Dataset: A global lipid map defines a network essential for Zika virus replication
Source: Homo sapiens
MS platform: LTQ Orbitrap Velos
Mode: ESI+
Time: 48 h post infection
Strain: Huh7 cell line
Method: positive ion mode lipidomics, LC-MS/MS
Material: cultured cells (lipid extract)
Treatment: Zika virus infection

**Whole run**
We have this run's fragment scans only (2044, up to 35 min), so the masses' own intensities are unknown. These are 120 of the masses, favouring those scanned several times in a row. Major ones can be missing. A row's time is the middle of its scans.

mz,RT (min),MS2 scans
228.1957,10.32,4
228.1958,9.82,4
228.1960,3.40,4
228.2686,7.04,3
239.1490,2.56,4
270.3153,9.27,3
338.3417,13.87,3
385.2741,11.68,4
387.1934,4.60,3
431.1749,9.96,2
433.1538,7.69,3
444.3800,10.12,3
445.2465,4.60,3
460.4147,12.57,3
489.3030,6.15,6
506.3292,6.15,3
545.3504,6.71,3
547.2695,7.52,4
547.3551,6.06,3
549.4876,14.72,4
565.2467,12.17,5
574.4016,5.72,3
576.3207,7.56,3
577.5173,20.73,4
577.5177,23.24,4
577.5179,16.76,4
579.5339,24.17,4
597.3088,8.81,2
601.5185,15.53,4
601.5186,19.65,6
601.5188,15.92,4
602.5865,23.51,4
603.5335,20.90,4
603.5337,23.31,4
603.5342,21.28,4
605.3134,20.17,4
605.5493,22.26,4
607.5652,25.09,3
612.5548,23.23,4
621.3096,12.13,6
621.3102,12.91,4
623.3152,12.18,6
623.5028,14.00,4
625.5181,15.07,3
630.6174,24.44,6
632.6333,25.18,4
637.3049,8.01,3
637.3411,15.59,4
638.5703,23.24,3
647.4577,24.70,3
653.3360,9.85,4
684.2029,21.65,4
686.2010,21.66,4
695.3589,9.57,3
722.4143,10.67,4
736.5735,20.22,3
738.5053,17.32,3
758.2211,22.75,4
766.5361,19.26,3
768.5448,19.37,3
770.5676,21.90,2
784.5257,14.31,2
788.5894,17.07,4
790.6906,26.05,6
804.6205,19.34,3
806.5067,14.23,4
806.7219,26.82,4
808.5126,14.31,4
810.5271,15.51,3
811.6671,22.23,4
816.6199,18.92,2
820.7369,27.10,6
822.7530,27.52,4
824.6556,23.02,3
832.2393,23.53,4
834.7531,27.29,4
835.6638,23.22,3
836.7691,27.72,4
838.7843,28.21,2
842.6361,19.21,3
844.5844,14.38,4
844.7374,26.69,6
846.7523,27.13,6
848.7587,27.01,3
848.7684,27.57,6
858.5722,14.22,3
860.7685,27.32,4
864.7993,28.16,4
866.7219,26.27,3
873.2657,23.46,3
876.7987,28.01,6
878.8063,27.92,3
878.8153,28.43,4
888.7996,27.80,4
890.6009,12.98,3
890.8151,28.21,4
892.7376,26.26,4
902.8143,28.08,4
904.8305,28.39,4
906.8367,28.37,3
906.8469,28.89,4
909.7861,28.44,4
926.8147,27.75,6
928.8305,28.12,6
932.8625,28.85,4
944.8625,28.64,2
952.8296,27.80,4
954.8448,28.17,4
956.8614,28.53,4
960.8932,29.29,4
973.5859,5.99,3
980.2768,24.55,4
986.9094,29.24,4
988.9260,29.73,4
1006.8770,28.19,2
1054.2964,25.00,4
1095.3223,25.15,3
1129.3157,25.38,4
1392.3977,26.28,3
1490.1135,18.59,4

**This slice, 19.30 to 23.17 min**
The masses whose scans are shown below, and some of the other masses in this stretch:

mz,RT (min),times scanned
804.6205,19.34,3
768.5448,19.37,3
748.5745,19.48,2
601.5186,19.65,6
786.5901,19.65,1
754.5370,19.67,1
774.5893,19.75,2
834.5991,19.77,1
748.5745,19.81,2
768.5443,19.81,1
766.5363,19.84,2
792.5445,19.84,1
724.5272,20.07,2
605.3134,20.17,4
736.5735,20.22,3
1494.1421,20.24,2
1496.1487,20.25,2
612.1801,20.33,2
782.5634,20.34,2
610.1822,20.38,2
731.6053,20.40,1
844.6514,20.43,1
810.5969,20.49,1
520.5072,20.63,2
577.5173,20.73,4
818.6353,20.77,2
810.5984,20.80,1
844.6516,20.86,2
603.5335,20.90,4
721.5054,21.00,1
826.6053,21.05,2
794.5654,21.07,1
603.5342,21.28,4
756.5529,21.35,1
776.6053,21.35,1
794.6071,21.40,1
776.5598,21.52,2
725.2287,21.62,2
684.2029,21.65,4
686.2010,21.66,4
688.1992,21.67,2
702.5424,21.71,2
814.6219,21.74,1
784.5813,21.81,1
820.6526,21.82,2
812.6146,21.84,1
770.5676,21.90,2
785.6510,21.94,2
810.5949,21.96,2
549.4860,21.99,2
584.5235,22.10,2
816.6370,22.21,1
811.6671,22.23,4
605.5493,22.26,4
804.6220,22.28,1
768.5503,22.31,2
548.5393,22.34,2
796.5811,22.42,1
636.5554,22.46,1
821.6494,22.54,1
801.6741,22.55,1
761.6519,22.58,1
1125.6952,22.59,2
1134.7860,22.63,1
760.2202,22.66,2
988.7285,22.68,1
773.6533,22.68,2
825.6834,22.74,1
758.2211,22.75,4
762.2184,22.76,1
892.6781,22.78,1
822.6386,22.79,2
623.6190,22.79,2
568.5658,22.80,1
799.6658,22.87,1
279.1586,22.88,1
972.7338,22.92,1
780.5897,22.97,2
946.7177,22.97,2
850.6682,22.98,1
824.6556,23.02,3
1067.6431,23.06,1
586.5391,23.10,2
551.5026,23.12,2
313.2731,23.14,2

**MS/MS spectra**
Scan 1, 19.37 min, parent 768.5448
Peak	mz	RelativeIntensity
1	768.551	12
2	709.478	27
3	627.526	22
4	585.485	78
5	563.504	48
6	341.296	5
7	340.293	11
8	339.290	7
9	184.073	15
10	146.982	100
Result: Tentative composition C41H80NNaO8P+. Likely class: Glycerophospholipids.
Peak formulas, by exact mass: m/z 768.551 C41H80NNaO8P+ precursor | m/z 709.478 C38H71NaO8P+ (loss of C3H9N) | m/z 563.504 C36H67O4+ | m/z 339.290 C21H39O3+ | m/z 146.982 C2H5NaO4P+

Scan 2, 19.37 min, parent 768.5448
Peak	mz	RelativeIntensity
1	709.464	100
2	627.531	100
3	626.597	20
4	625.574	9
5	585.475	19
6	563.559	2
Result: Tentative composition C43H77NO8P+. The selected precursor is its M+2 isotope peak.

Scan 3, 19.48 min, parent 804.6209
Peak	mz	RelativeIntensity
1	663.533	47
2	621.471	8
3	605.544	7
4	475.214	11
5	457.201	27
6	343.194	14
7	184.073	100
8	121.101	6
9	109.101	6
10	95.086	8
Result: Low-mass fragments fit 121.101 C9H13+, 109.101 C8H13+, 95.086 C7H11+. No formula scored well. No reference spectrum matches.

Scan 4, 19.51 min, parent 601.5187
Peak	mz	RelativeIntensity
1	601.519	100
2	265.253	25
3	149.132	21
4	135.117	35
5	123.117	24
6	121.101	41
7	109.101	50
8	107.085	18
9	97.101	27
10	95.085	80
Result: C39H69O4+; most likely C39H70O5 as [M+H-H2O]+. No structure assigned.
Peak formulas, by exact mass: m/z 601.519 C39H69O4+ precursor | m/z 265.253 C18H33O+ | m/z 149.132 C11H17+ | m/z 135.117 C10H15+ | m/z 123.117 C9H15+ | m/z 121.101 C9H13+ | m/z 109.101 C8H13+ | m/z 107.085 C8H11+ | m/z 97.101 C7H13+ | m/z 95.085 C7H11+

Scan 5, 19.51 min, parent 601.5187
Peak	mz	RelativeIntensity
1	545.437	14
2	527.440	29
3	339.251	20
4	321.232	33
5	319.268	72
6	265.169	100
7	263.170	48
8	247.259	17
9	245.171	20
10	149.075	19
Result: Tentative composition C39H69O4+. A better scan would help confirm this. Much of the strong signal is not assigned to this ion.

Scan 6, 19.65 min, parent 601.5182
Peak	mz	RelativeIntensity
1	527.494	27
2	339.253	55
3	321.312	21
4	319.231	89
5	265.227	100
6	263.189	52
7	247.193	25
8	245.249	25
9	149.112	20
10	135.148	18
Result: Tentative composition C39H69O4+. A better scan would help confirm this.

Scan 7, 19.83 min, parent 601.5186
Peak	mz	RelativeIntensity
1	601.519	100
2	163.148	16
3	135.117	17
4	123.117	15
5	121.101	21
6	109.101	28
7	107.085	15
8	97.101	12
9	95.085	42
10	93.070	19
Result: C39H69O4+; most likely C39H70O5 as [M+H-H2O]+. No structure assigned.
Peak formulas, by exact mass: m/z 601.519 C39H69O4+ precursor | m/z 163.148 C12H19+ | m/z 135.117 C10H15+ | m/z 123.117 C9H15+ | m/z 121.101 C9H13+ | m/z 109.101 C8H13+ | m/z 107.085 C8H11+ | m/z 97.101 C7H13+ | m/z 95.085 C7H11+ | m/z 93.070 C7H9+

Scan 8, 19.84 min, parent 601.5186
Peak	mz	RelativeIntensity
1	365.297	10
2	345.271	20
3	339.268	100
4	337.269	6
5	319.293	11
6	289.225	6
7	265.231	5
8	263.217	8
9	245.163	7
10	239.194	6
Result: Tentative composition C39H69O4+. Much of the strong signal is not assigned to this ion.

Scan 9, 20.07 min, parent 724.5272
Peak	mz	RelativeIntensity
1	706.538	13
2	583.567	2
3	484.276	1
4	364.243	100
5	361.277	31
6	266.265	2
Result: Tentative composition C41H75NO7P+. A better scan would help confirm this.

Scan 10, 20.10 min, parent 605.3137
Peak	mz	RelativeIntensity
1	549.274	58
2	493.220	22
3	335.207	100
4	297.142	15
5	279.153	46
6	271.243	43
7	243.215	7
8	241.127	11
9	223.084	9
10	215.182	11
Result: Composition C33H51O6P2+; not identified further. A better scan would help confirm this.

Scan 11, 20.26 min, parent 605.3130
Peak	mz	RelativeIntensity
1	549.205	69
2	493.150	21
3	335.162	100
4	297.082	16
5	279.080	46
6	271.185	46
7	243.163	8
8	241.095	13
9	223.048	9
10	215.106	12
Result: Composition C33H51O6P2+; not identified further. A better scan would help confirm this.

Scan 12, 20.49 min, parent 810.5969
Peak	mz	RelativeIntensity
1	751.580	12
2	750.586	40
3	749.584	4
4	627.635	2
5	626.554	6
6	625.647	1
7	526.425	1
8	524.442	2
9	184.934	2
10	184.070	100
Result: Tentative composition C46H85NO8P+. A better scan would help confirm this.

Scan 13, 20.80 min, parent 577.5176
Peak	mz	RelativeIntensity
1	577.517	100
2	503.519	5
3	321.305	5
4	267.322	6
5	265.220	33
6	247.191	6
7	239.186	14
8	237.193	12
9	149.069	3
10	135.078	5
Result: Composition C37H69O4+; not identified further. A better scan would help confirm this.

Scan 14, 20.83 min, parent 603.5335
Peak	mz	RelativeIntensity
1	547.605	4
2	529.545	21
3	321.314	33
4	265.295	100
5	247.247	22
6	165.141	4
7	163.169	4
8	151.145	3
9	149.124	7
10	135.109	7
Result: Composition C39H71O4+; not identified further. A better scan would help confirm this.

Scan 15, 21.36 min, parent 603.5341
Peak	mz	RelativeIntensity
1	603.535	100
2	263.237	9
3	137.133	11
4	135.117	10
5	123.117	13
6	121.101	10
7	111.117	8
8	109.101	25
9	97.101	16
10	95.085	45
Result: C39H71O4+; most likely C39H72O5 as [M+H-H2O]+. No structure assigned. Likely class: Glycerolipids.
Peak formulas, by exact mass: m/z 603.535 C39H71O4+ precursor | m/z 263.237 C18H31O+ | m/z 137.133 C10H17+ | m/z 135.117 C10H15+ | m/z 123.117 C9H15+ | m/z 121.101 C9H13+ | m/z 111.117 C8H15+ | m/z 109.101 C8H13+ | m/z 97.101 C7H13+ | m/z 95.085 C7H11+

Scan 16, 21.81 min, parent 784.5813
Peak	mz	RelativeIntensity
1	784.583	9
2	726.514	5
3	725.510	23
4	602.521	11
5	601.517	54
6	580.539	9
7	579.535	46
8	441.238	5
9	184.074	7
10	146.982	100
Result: Tentative composition C42H84NNaO8P+. Likely class: Glycerophospholipids.
Peak formulas, by exact mass: m/z 784.583 C42H84NNaO8P+ precursor | m/z 725.510 C39H75NaO8P+ (loss of C3H9N) | m/z 579.535 C37H71O4+ | m/z 441.238 C21H39NaO6P+ | m/z 146.982 C2H5NaO4P+

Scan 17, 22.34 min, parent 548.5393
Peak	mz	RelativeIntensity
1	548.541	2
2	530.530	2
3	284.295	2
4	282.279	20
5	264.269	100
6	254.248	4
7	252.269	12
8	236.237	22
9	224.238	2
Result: [M+H-H2O]+ of Cer 18:1;O2/18:0, C36H71NO3 (rule-based lipid annotation). Double-bond positions are not determined.
Peak formulas, by exact mass: m/z 548.541 C36H70NO2+ precursor | m/z 282.279 C18H36NO+ | m/z 264.269 C18H34N+ | m/z 254.248 C16H32NO+ | m/z 252.269 C17H34N+ | m/z 236.237 C16H30N+

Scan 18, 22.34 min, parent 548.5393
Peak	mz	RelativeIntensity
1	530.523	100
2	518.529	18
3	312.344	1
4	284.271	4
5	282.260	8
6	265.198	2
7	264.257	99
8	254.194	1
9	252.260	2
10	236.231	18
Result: Composition C36H70NO2+; not identified further. A better scan would help confirm this. Much of the strong signal is not assigned to this ion.

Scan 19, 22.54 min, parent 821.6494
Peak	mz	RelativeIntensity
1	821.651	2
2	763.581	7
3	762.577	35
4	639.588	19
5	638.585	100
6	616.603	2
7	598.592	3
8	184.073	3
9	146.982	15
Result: C46H91N2NaO6P+; most likely C46H91N2O6P as [M+Na]+. No structure assigned. Likely class: Sphingolipids.
Peak formulas, by exact mass: m/z 821.651 C46H91N2NaO6P+ precursor | m/z 762.577 C43H82NNaO6P+ (loss of C3H9N) | m/z 146.982 C2H5NaO4P+

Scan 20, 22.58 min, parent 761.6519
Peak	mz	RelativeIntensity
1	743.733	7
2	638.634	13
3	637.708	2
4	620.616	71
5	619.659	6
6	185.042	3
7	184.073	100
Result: Fragments are those of a sphingomyelin. Mass fits SM 38:0;O2, C43H89N2O6P, as [M+H]+.
Peak formulas, by exact mass: m/z 184.073 C5H15NO4P+

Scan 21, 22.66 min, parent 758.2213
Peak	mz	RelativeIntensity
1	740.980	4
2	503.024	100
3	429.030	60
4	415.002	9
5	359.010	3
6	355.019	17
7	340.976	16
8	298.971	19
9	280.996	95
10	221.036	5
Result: Reads as siloxane background ion. A better scan would help confirm this.

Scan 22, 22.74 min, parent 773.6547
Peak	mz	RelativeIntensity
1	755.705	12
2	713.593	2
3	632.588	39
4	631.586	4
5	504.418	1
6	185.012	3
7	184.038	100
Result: Tentatively the lipid PE-Cer 42:1;O2 (C44H89N2O6P, [M+H]+). A better scan would help confirm this.
Peak formulas, by exact mass: m/z 184.038 C4H11NO5P+

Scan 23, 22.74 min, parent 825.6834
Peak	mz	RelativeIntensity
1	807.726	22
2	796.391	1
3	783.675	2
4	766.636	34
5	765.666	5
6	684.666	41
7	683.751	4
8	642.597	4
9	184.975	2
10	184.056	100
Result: Tentative composition C48H94N2O6P+. A better scan would help confirm this. Much of the strong signal is not assigned to this ion.

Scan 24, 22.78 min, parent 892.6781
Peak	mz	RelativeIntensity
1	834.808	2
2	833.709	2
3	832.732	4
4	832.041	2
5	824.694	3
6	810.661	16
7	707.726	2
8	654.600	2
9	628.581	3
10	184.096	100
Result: Likely the lipid PC 44:5 (C52H94NO8P, [M+H]+). A better scan would help confirm this.
Peak formulas, by exact mass: m/z 184.096 C9H14NO3+

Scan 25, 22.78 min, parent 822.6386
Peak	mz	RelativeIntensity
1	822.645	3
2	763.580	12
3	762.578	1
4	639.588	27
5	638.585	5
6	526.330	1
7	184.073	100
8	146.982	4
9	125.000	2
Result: Tentatively the lipid PC O-40:5 (C48H88NO7P, [M+H]+).
Peak formulas, by exact mass: m/z 822.645 C48H89NO7P+ precursor | m/z 639.588 C47H75+ | m/z 184.073 C5H15NO4P+

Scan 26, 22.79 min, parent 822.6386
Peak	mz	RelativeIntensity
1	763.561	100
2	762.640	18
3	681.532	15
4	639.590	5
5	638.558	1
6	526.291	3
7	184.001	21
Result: Tentatively the lipid PC O-40:5 (C48H88NO7P, [M+H]+). A better scan would help confirm this.
Peak formulas, by exact mass: m/z 763.561 C45H80O7P+ (loss of C3H9N) | m/z 184.001 C3H7NO6P+

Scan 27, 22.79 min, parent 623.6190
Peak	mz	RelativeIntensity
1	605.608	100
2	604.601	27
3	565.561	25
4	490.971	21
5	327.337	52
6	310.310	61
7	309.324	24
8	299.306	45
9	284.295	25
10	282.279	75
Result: Reads as inorganic or metal-containing ion. A better scan would help confirm this.

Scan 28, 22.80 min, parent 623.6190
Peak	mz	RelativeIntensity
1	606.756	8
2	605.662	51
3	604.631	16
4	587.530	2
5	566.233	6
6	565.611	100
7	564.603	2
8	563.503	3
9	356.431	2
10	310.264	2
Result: Reads as inorganic or metal-containing ion. A better scan would help confirm this.

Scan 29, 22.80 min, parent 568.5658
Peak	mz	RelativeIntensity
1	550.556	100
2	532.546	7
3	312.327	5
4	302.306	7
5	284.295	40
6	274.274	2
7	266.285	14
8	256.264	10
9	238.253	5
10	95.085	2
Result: [M+H]+ of Cer 36:0;O2, C36H73NO3; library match, given at the level the spectrum supports.
Peak formulas, by exact mass: m/z 550.556 C36H72NO2+ (loss of H2O) | m/z 532.546 C36H70NO+ (loss of 2 H2O) | m/z 312.327 C20H42NO+ | m/z 302.306 C18H40NO2+ | m/z 284.295 C18H38NO+ | m/z 266.285 C18H36N+ | m/z 256.264 C16H34NO+ | m/z 238.253 C16H32N+ | m/z 95.085 C7H11+

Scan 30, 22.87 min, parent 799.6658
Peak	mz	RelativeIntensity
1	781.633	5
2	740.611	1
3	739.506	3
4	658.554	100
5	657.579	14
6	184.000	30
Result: Tentatively the lipid SM 41:2;O2 (C46H91N2O6P, [M+H]+). A better scan would help confirm this.
Peak formulas, by exact mass: m/z 658.554 C38H77NO5P+ | m/z 184.000 C3H7NO6P+

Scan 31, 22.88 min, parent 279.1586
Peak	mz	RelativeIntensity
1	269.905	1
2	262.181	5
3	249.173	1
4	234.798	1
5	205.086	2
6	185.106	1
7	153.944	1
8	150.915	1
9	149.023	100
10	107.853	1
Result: Tentatively Dibutyl phthalate, CCCCOC(=O)c1ccccc1C(=O)OCCCC or a related isomer (C16H22O4, [M+H]+). Likely class: Benzene and substituted derivatives.
Ranked candidates for C16H22O4 [M+H]+: Dibutyl phthalate, CCCCOC(=O)c1ccccc1C(=O)OCCCC: 0.34 | Octyl hydrogen phthalate, CCCCCCCCOC(=O)c1ccccc1C(=O)O: 0.05 | Diisobutyl phthalate, CC(C)COC(=O)c1ccccc1C(=O)OCC(C)C: 0.05 | Butyl isobutyl phthalate, CCCCOC(=O)c1ccccc1C(=O)OCC(C)C: 0.04 | something else: 0.52
Peak formulas, by exact mass: m/z 149.023 C8H5O3+

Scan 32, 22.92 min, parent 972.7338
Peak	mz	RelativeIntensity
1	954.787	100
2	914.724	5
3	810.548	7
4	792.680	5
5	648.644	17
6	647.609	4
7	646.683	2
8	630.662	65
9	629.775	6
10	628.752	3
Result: Tentative composition C54H102NO13+. A better scan would help confirm this. Much of the strong signal is not assigned to this ion.

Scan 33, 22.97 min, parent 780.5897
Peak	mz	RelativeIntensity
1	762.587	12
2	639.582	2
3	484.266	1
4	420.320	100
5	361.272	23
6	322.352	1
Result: Tentative composition C45H83NO7P+.

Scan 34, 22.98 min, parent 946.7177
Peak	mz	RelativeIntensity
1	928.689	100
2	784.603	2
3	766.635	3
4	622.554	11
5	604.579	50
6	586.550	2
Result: Composition C52H100NO13+; not identified further. A better scan would help confirm this.

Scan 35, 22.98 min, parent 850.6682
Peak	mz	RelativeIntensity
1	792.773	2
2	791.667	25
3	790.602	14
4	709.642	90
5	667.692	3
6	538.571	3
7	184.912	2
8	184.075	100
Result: Formula only (level 4): ion C50H93NO7P+; adduct uncertain.
Peak formulas, by exact mass: m/z 791.667 C49H92O5P+ (loss of CHNO2) | m/z 184.075 C12H10NO+

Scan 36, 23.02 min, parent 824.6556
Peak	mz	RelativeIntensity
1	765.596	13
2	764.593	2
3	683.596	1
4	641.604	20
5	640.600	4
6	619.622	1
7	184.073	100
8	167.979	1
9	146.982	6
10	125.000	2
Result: Likely the lipid PC O-40:4 (C48H90NO7P, [M+H]+).
Peak formulas, by exact mass: m/z 641.604 C47H77+ | m/z 184.073 C5H15NO4P+

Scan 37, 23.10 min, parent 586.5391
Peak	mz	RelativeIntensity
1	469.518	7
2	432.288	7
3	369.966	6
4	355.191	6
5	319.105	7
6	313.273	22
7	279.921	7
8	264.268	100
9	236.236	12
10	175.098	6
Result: Composition C35H72NO5+; not identified further. Likely class: Glycerolipids. A better scan would help confirm this.
Peak formulas, by exact mass: m/z 313.273 C19H37O3+ | m/z 264.268 C18H34N+

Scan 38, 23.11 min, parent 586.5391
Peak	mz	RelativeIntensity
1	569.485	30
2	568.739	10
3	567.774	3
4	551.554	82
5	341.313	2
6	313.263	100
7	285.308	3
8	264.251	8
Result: Composition C35H72NO5+; not identified further. A better scan would help confirm this. Much of the strong signal is not assigned to this ion.

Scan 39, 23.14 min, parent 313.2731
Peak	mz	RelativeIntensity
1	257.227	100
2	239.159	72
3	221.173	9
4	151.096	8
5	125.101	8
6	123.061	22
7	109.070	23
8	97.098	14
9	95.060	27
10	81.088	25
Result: Tentative composition C19H37O3+. Much of the strong signal is not assigned to this ion.

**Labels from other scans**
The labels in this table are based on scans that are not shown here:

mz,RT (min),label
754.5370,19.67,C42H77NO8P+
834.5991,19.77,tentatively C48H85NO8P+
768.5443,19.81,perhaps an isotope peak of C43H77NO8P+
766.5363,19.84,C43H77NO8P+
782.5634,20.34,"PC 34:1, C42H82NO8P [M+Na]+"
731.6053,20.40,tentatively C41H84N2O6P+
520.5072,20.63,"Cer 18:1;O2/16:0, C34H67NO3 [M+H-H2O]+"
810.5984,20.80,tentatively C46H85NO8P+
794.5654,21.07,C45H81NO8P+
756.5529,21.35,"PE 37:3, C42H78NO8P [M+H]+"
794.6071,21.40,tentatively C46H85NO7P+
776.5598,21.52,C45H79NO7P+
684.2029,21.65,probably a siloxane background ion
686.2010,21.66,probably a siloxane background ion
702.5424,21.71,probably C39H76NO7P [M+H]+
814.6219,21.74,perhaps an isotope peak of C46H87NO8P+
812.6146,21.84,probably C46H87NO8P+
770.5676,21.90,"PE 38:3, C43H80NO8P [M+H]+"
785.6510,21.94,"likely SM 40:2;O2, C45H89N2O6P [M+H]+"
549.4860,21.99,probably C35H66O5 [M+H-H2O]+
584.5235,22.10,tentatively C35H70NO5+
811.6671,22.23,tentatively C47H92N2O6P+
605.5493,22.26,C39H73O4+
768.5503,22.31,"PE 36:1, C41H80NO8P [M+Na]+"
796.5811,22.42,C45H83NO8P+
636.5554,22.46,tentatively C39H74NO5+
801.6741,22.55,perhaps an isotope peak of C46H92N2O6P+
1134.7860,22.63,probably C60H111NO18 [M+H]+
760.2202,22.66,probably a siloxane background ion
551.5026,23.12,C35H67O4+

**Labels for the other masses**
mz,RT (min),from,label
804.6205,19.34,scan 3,unassigned
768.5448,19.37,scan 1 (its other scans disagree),tentatively C41H80NNaO8P+
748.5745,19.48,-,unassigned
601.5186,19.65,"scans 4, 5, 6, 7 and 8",probably C39H70O5 [M+H-H2O]+
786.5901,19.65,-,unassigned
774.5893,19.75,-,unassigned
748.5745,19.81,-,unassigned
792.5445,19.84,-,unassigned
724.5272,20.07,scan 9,tentatively C41H75NO7P+
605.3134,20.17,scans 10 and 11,probably C33H51O6P2+
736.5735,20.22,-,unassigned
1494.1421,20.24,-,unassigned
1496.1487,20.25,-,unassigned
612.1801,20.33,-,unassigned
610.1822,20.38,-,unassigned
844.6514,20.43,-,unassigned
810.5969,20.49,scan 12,tentatively C46H85NO8P+
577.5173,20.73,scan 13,probably C37H69O4+
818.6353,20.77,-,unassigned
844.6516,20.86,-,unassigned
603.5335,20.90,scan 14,probably C39H71O4+
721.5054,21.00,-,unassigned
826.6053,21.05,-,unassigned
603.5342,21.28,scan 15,probably C39H72O5 [M+H-H2O]+
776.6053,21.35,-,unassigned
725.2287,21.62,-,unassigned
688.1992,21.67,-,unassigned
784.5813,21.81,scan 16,tentatively C42H84NNaO8P+
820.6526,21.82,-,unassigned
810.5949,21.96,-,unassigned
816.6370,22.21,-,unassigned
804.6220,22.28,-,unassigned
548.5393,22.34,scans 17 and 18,"Cer 18:1;O2/18:0, C36H71NO3 [M+H-H2O]+"
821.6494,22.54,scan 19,probably C46H91N2O6P [M+Na]+
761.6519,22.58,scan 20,"SM 38:0;O2, C43H89N2O6P [M+H]+"
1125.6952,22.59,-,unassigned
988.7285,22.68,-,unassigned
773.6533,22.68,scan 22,"tentatively PE-Cer 42:1;O2, C44H89N2O6P [M+H]+"
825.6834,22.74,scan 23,tentatively C48H94N2O6P+ (the spectrum may be mixed)
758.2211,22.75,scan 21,probably a siloxane background ion
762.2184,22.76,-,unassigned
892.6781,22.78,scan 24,"likely PC 44:5, C52H94NO8P [M+H]+"
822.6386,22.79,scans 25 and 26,"tentatively PC O-40:5, C48H88NO7P [M+H]+"
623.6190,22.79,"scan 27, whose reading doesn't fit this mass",unassigned
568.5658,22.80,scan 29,"putatively Cer 36:0;O2, C36H73NO3 [M+H]+"
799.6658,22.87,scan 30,"tentatively SM 41:2;O2, C46H91N2O6P [M+H]+"
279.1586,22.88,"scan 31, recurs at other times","tentatively Dibutyl phthalate or an isomer, C16H22O4 [M+H]+, usually a lab contaminant (perhaps background, or a peak's tail)"
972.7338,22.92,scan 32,tentatively C54H102NO13+ (the spectrum may be mixed)
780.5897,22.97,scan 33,tentatively C45H83NO7P+
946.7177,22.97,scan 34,probably C52H100NO13+
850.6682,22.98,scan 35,C50H93NO7P+
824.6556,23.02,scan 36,"likely PC O-40:4, C48H90NO7P [M+H]+"
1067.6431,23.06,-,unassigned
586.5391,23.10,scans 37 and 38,probably C35H72NO5+
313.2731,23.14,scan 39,tentatively C19H37O3+ (the spectrum may be mixed)